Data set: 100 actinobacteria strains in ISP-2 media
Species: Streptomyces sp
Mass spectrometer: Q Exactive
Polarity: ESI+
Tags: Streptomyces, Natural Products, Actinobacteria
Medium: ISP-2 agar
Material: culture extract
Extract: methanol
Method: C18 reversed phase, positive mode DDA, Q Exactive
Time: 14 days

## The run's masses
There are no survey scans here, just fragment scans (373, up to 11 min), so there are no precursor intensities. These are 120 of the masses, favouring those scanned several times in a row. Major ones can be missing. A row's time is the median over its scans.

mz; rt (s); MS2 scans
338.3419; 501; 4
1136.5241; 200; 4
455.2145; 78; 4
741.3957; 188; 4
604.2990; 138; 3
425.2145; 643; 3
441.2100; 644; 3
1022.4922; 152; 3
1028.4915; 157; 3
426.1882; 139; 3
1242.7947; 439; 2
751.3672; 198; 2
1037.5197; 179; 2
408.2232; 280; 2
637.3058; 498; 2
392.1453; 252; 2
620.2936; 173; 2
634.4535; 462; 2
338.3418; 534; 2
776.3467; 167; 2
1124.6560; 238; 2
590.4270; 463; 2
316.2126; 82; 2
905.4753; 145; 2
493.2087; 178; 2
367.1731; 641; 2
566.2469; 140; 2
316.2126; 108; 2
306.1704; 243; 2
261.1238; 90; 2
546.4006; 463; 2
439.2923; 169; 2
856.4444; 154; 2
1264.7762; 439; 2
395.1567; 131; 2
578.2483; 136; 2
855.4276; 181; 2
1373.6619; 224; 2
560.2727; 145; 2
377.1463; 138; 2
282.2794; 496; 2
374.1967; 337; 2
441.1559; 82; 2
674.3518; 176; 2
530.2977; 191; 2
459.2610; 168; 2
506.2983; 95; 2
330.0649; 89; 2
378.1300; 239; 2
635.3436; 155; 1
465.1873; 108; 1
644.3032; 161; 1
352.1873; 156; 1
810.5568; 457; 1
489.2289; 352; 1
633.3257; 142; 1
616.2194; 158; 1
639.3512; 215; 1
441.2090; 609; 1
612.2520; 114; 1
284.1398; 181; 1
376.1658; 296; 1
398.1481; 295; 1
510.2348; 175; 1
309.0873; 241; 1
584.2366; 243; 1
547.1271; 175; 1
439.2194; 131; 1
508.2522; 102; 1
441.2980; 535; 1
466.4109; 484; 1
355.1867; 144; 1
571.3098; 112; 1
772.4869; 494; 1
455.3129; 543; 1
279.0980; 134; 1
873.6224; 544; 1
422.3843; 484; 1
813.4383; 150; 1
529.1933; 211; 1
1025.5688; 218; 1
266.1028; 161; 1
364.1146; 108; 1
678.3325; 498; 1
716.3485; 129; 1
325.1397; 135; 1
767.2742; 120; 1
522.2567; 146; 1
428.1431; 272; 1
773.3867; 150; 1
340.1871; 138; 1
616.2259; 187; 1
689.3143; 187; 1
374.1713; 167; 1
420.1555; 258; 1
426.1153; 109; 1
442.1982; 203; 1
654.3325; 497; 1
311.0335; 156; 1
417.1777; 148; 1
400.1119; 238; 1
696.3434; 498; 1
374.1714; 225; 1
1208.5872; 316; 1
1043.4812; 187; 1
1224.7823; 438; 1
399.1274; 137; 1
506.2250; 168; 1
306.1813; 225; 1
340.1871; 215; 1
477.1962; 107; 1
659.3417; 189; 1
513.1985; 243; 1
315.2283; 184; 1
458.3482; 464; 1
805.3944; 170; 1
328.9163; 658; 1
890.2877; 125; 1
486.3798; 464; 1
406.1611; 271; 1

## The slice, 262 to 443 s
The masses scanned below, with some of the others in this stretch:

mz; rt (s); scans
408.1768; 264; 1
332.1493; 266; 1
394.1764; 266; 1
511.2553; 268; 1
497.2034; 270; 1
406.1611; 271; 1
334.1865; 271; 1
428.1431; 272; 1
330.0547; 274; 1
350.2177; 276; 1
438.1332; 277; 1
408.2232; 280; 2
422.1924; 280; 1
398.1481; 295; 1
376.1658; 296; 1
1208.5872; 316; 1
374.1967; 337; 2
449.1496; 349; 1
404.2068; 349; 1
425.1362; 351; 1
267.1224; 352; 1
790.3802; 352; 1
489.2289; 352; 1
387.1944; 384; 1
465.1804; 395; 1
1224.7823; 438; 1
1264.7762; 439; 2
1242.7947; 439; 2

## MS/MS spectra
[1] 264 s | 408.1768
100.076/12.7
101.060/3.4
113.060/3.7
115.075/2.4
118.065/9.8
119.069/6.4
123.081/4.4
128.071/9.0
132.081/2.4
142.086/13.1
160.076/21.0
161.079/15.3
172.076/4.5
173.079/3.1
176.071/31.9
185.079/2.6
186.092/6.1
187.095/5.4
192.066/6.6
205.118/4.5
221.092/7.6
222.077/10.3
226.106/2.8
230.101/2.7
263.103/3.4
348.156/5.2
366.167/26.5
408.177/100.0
C19H26N3O7+; most likely C19H25N3O7 as [M+H]+. No structure assigned. Confidence 0.91. Class: Carboxylic acids and derivatives.
Candidates for C19H25N3O7 [M+H]+, with the chance of each: CC(=O)N(O)CCCCC(NC(=O)C1N=C(c2ccccc2O)OC1C)C(=O)O (in silico): 0.21; not listed: 0.79
Annotated peaks: 100.076 C5H10NO+; 101.060 C5H9O2+; 113.060 C6H9O2+; 115.075 C6H11O2+; 118.065 C8H8N+; 123.081 C8H11O+; 128.071 C6H10NO2+; 132.081 C9H10N+; 142.086 C7H12NO2+; 160.076 C10H10NO+; 172.076 C11H10NO+; 176.071 C10H10NO2+; 186.092 C12H12NO+; 192.066 C10H10NO3+; 205.118 C8H17N2O4+; 221.092 C11H13N2O3+; 222.077 C11H12NO4+; 226.106 C11H16NO4+; 230.101 C10H16NO5+; 263.103 C13H15N2O4+; 348.156 C17H22N3O5+ loss of C2H4O2; 366.167 C17H24N3O6+ loss of C2H2O; 408.177 C19H26N3O7+ precursor

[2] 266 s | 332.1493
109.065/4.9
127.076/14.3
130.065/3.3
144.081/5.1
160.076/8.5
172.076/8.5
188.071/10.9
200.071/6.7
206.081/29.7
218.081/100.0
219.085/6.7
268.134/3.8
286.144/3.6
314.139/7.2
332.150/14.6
C18H22NO5+; most likely C18H21NO5 as [M+H]+. No structure assigned. Confidence 0.98. Class: Indoles and derivatives.
Annotated peaks: 109.065 C7H9O+; 127.076 C7H11O2+; 144.081 C10H10N+; 160.076 C10H10NO+; 172.076 C11H10NO+; 188.071 C11H10NO2+; 200.071 C12H10NO2+; 206.081 C11H12NO3+; 218.081 C12H12NO3+; 314.139 C18H20NO4+ loss of H2O; 332.150 C18H22NO5+ precursor

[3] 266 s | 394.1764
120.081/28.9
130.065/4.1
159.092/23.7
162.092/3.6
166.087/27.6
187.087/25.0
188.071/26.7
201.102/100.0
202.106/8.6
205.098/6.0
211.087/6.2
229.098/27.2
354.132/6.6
C22H24N3O4+; most likely C22H23N3O4 as [M+H]+. No structure assigned. Confidence 1.00. Class: Carboxylic acids and derivatives.
Candidates for C22H23N3O4 [M+H]+, with the chance of each: CC(=O)NC(Cc1c[nH]c2ccccc12)C(=O)NC(Cc1ccccc1)C(=O)O (in silico): 0.21; CC(=O)NC(Cc1ccccc1)C(=O)NC(Cc1c[nH]c2ccccc12)C(=O)O: 0.10; not listed: 0.69
Annotated peaks: 120.081 C8H10N+; 130.065 C9H8N+; 159.092 C10H11N2+; 166.087 C9H12NO2+; 187.087 C11H11N2O+; 188.071 C11H10NO2+; 201.102 C12H13N2O+; 205.098 C11H13N2O2+; 211.087 C13H11N2O+; 229.098 C13H13N2O2+

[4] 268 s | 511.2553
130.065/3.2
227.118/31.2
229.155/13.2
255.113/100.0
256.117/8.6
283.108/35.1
C27H35N4O6+; most likely C27H34N4O6 as [M+H]+. No structure assigned. Confidence 0.95.
Annotated peaks: 227.118 C14H15N2O+; 229.155 C11H21N2O3+; 255.113 C15H15N2O2+; 283.108 C16H15N2O3+

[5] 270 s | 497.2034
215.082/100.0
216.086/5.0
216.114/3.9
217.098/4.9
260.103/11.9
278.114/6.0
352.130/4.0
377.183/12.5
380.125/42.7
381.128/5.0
Tentative formulas, best first: C25H29N4O7+ 0.12. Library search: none.

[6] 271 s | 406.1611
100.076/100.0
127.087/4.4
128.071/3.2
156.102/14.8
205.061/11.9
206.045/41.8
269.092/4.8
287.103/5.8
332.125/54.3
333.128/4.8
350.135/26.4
C19H24N3O7+; most likely C19H23N3O7 as [M+H]+. No structure assigned. Confidence 0.82.
Candidates for C19H23N3O7 [M+H]+, with the chance of each: CCC(=O)N(O)CCCCC(NC(=O)c1coc(-c2ccccc2O)n1)C(=O)O (in silico): 0.16; not listed: 0.84
Annotated peaks: 100.076 C5H10NO+; 127.087 C6H11N2O+; 156.102 C8H14NO2+; 205.061 C10H9N2O3+; 206.045 C10H8NO4+; 269.092 C15H13N2O3+; 287.103 C15H15N2O4+; 332.125 C16H18N3O5+ loss of C3H6O2; 350.135 C16H20N3O6+ loss of C3H4O

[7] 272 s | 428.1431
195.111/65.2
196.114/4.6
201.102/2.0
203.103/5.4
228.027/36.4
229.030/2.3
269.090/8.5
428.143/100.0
Appears at about the same time as scan 6, and together they fit one molecule, C19H23N3O7, as [M+H]+ there and [M+Na]+ here. The ion is then C19H23N3NaO7+.
Annotated peaks: 195.111 C8H16N2NaO2+; 203.103 C8H15N2O4+; 228.027 C10H7NNaO4+; 269.090 C13H14N2NaO3+; 428.143 C19H23N3NaO7+ precursor

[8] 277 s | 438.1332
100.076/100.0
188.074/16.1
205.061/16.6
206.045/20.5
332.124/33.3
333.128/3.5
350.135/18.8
Low-mass fragments fit 100.076 C5H10NO+. Tentative formulas, best first: C19H24N3O7S+ 0.47. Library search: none.

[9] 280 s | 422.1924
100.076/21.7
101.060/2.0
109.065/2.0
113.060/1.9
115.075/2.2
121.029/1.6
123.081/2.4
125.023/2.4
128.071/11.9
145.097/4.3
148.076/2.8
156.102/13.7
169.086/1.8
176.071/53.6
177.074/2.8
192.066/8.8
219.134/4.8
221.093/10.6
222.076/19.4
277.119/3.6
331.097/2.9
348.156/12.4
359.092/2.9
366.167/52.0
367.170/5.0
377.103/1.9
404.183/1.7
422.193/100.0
C20H28N3O7+; most likely C20H27N3O7 as [M+H]+. No structure assigned. Confidence 0.83. Class: Carboxylic acids and derivatives.
Candidates for C20H27N3O7 [M+H]+, with the chance of each: CCC(=O)N(O)CCCCC(NC(=O)C1N=C(c2ccccc2O)OC1C)C(=O)O (in silico): 0.13; not listed: 0.87
Annotated peaks: 100.076 C5H10NO+; 115.075 C6H11O2+; 123.081 C8H11O+; 125.023 C6H5O3+; 128.071 C6H10NO2+; 145.097 C6H13N2O2+; 148.076 C9H10NO+; 156.102 C8H14NO2+; 176.071 C10H10NO2+; 192.066 C10H10NO3+; 219.134 C9H19N2O4+; 221.093 C11H13N2O3+; 222.076 C11H12NO4+; 277.119 C14H17N2O4+; 348.156 C17H22N3O5+ loss of C3H6O2; 366.167 C17H24N3O6+ loss of C3H4O; 422.193 C20H28N3O7+ precursor

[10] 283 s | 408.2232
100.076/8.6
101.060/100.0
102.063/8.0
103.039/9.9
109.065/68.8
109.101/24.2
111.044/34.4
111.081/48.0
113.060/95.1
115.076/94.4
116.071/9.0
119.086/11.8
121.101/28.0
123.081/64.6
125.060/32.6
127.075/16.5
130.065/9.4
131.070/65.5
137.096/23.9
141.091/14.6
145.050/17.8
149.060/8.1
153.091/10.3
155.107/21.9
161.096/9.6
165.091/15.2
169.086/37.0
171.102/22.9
C18H34NO9+; most likely C18H30O9 as [M+NH4]+. No structure assigned. Confidence 0.76.
Annotated peaks: 101.060 C5H9O2+; 103.039 C4H7O3+; 109.065 C7H9O+; 109.101 C8H13+; 111.044 C6H7O2+; 111.081 C7H11O+; 113.060 C6H9O2+; 115.076 C6H11O2+; 119.086 C9H11+; 121.101 C9H13+; 123.081 C8H11O+; 125.060 C7H9O2+; 127.075 C7H11O2+; 131.070 C6H11O3+; 137.096 C9H13O+; 141.091 C8H13O2+; 145.050 C6H9O4+; 149.060 C9H9O2+; 153.091 C9H13O2+; 155.107 C9H15O2+; 161.096 C11H13O+; 165.091 C10H13O2+; 169.086 C9H13O3+; 171.102 C9H15O3+

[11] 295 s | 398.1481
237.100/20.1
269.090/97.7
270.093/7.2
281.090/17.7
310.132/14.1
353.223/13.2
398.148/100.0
C22H21N3NaO3+; most likely C22H21N3O3 as [M+Na]+. No structure assigned. This ion alone may not settle the call. Confidence 0.74.
Annotated peaks: 237.100 C13H14N2NaO+; 269.090 C13H14N2NaO3+; 281.090 C14H14N2NaO3+; 310.132 C19H17N3Na+ loss of C3H4O3; 398.148 C22H21N3NaO3+ precursor

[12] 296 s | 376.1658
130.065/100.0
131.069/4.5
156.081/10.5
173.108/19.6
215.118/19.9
Elutes with scan 11, and the two masses fit one molecule, C22H21N3O3, as [M+Na]+ there and [M+H]+ here. The ion is then C22H22N3O3+.
Candidates for C22H21N3O3 [M+H]+, with the chance of each: O=C(Cc1c[nH]c2ccccc12)NC(CCc1c[nH]c2ccccc12)C(=O)O: 0.25; not listed: 0.75
Annotated peaks: 130.065 C9H8N+; 156.081 C11H10N+; 173.108 C11H13N2+; 215.118 C13H15N2O+

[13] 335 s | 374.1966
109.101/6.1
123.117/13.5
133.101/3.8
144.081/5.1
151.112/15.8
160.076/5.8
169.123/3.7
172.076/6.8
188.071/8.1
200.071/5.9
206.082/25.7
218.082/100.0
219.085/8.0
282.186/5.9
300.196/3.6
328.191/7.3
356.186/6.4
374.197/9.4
C21H28NO5+; most likely C21H27NO5 as [M+H]+. No structure assigned. Confidence 0.85.
Annotated peaks: 109.101 C8H13+; 123.117 C9H15+; 144.081 C10H10N+; 151.112 C10H15O+; 160.076 C10H10NO+; 172.076 C11H10NO+; 188.071 C11H10NO2+; 200.071 C12H10NO2+; 206.082 C11H12NO3+; 218.082 C12H12NO3+; 282.186 C19H24NO+ loss of C2H4O4; 328.191 C20H26NO3+ loss of CH2O2; 356.186 C21H26NO4+ loss of H2O; 374.197 C21H28NO5+ precursor

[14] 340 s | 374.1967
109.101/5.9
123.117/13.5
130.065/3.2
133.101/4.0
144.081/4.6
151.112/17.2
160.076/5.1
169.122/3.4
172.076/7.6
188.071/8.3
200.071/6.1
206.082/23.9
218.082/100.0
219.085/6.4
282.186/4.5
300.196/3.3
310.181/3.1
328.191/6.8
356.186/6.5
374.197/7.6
C21H28NO5+; most likely C21H27NO5 as [M+H]+. No structure assigned. Confidence 0.85.
Annotated peaks: 109.101 C8H13+; 123.117 C9H15+; 144.081 C10H10N+; 151.112 C10H15O+; 160.076 C10H10NO+; 172.076 C11H10NO+; 188.071 C11H10NO2+; 200.071 C12H10NO2+; 206.082 C11H12NO3+; 218.082 C12H12NO3+; 282.186 C19H24NO+ loss of C2H4O4; 328.191 C20H26NO3+ loss of CH2O2; 356.186 C21H26NO4+ loss of H2O; 374.197 C21H28NO5+ precursor

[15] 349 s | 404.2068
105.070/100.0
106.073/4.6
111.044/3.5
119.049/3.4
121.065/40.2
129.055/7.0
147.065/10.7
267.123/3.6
C22H30NO6+; most likely C22H26O6 as [M+NH4]+. No structure assigned. Confidence 0.96.
Candidates for C22H26O6 [M+NH4]+, with the chance of each: Cc1ccc(C2OC3COC(c4ccc(C)cc4)OC3C(C(O)CO)O2)cc1: 0.47; Cc1ccc(C2OCC(C(O)C(O)C3COC(c4ccc(C)cc4)O3)O2)cc1: 0.09; Cc1ccccc1C1OC2COC(c3ccccc3C)OC2C(C(O)CO)O1: 0.04; Cc1ccc(C2OCC(C3OC(c4ccc(C)cc4)OC3C(O)CO)O2)cc1: 0.03; not listed: 0.37
Annotated peaks: 105.070 C8H9+; 121.065 C8H9O+; 129.055 C6H9O3+; 147.065 C6H11O4+

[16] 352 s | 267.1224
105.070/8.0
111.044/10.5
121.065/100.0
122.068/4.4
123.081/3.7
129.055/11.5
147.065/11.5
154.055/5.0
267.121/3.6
The ion is C14H19O5+. Confidence 0.99.
Annotated peaks: 105.070 C8H9+; 111.044 C6H7O2+; 121.065 C8H9O+; 129.055 C6H9O3+; 147.065 C6H11O4+; 267.121 C14H19O5+ precursor

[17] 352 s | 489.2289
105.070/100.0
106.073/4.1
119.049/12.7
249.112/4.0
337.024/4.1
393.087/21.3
Low-mass fragments fit 105.070 C8H9+. Tentative formulas, best first: C18H37N2O13+ 0.18. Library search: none.

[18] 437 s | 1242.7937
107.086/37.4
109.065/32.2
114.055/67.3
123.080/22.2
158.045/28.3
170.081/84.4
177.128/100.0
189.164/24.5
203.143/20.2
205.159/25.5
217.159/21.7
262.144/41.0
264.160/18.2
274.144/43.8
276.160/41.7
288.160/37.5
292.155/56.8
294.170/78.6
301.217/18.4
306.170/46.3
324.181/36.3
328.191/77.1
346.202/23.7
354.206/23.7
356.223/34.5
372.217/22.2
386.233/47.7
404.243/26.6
Low-mass fragments fit 170.081 C8H12NO3+, 123.080 C8H11O+, 114.055 C5H8NO2+, 109.065 C7H9O+, 107.086 C8H11+. Formula: undetermined. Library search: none.

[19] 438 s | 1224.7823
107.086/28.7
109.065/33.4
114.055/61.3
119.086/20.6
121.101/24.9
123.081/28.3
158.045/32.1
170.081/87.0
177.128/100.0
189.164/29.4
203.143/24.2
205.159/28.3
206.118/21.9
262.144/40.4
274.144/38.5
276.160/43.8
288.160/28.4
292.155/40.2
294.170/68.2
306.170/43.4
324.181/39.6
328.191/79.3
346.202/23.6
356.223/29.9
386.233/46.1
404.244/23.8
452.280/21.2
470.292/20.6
Low-mass fragments fit 170.081 C8H12NO3+, 123.081 C8H11O+, 121.101 C9H13+, 119.086 C9H11+, 114.055 C5H8NO2+, 109.065 C7H9O+, 107.086 C8H11+. Formula: undetermined. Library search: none.

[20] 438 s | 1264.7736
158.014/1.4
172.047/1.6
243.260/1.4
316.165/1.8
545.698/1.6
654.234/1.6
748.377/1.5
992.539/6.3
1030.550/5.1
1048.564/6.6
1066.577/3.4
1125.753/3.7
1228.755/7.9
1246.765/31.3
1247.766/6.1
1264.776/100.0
Neutral losses: H2O to 1246.765, 2 H2O to 1228.755. Formula: undetermined. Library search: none.

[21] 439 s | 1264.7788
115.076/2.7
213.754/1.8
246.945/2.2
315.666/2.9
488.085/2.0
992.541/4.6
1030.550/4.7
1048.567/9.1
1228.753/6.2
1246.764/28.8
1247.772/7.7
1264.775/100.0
Neutral losses: H2O to 1246.764, 2 H2O to 1228.753. Low-mass fragments fit 115.076 C6H11O2+. Formula: undetermined. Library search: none.

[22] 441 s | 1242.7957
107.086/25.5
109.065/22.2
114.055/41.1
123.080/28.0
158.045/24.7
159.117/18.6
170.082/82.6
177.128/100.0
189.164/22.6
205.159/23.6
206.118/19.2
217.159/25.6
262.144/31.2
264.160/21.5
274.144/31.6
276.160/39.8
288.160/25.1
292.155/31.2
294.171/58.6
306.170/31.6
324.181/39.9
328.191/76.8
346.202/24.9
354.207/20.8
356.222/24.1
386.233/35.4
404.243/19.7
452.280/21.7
Low-mass fragments fit 170.082 C8H12NO3+, 159.117 C12H15+, 123.080 C8H11O+, 114.055 C5H8NO2+, 109.065 C7H9O+, 107.086 C8H11+. Formula: undetermined. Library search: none.

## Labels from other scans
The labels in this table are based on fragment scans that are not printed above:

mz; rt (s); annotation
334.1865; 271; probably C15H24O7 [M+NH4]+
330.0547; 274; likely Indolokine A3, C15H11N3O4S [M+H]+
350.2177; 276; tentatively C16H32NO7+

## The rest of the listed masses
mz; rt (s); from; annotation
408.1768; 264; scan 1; probably C19H25N3O7 [M+H]+
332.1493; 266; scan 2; probably C18H21NO5 [M+H]+
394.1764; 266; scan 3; probably C22H23N3O4 [M+H]+
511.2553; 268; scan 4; probably C27H34N4O6 [M+H]+
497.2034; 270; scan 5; unknown
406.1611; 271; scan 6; probably C19H23N3O7 [M+H]+
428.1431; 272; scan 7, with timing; probably [M+Na]+ of the molecule that gives 406.1611 (C19H23N3O7)
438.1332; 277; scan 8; unknown
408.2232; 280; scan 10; probably C18H30O9 [M+NH4]+
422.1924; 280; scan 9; probably C20H27N3O7 [M+H]+
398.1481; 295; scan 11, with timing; probably [M+Na]+ of the molecule that gives 376.1658 (C22H21N3O3)
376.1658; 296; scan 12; probably C22H21N3O3 [M+H]+
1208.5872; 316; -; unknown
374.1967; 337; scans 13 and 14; probably C21H27NO5 [M+H]+
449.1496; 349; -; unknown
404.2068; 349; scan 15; probably C22H26O6 [M+NH4]+
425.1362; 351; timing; probably [M+K]+ of the molecule that gives 404.2068 (C22H26O6)
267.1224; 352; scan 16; C14H19O5+
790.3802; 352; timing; probably [2M+NH4]+ of the molecule that gives 404.2068 (C22H26O6)
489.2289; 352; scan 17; unknown
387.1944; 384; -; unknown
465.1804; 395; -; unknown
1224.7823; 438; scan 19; unknown
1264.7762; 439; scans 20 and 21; unknown
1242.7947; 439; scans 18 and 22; unknown

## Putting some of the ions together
- At 271 s, 2 masses probably come from one molecule, C19H23N3O7: 406.1611 [M+H]+ and 428.1431 [M+Na]+.
- At 296 s, 2 masses probably come from one molecule, C22H21N3O3: 376.1658 [M+H]+ and 398.1481 [M+Na]+.
- At 349 s, 3 masses probably come from one molecule, C22H26O6: 404.2068 [M+NH4]+, 425.1362 [M+K]+ and 790.3802 [2M+NH4]+.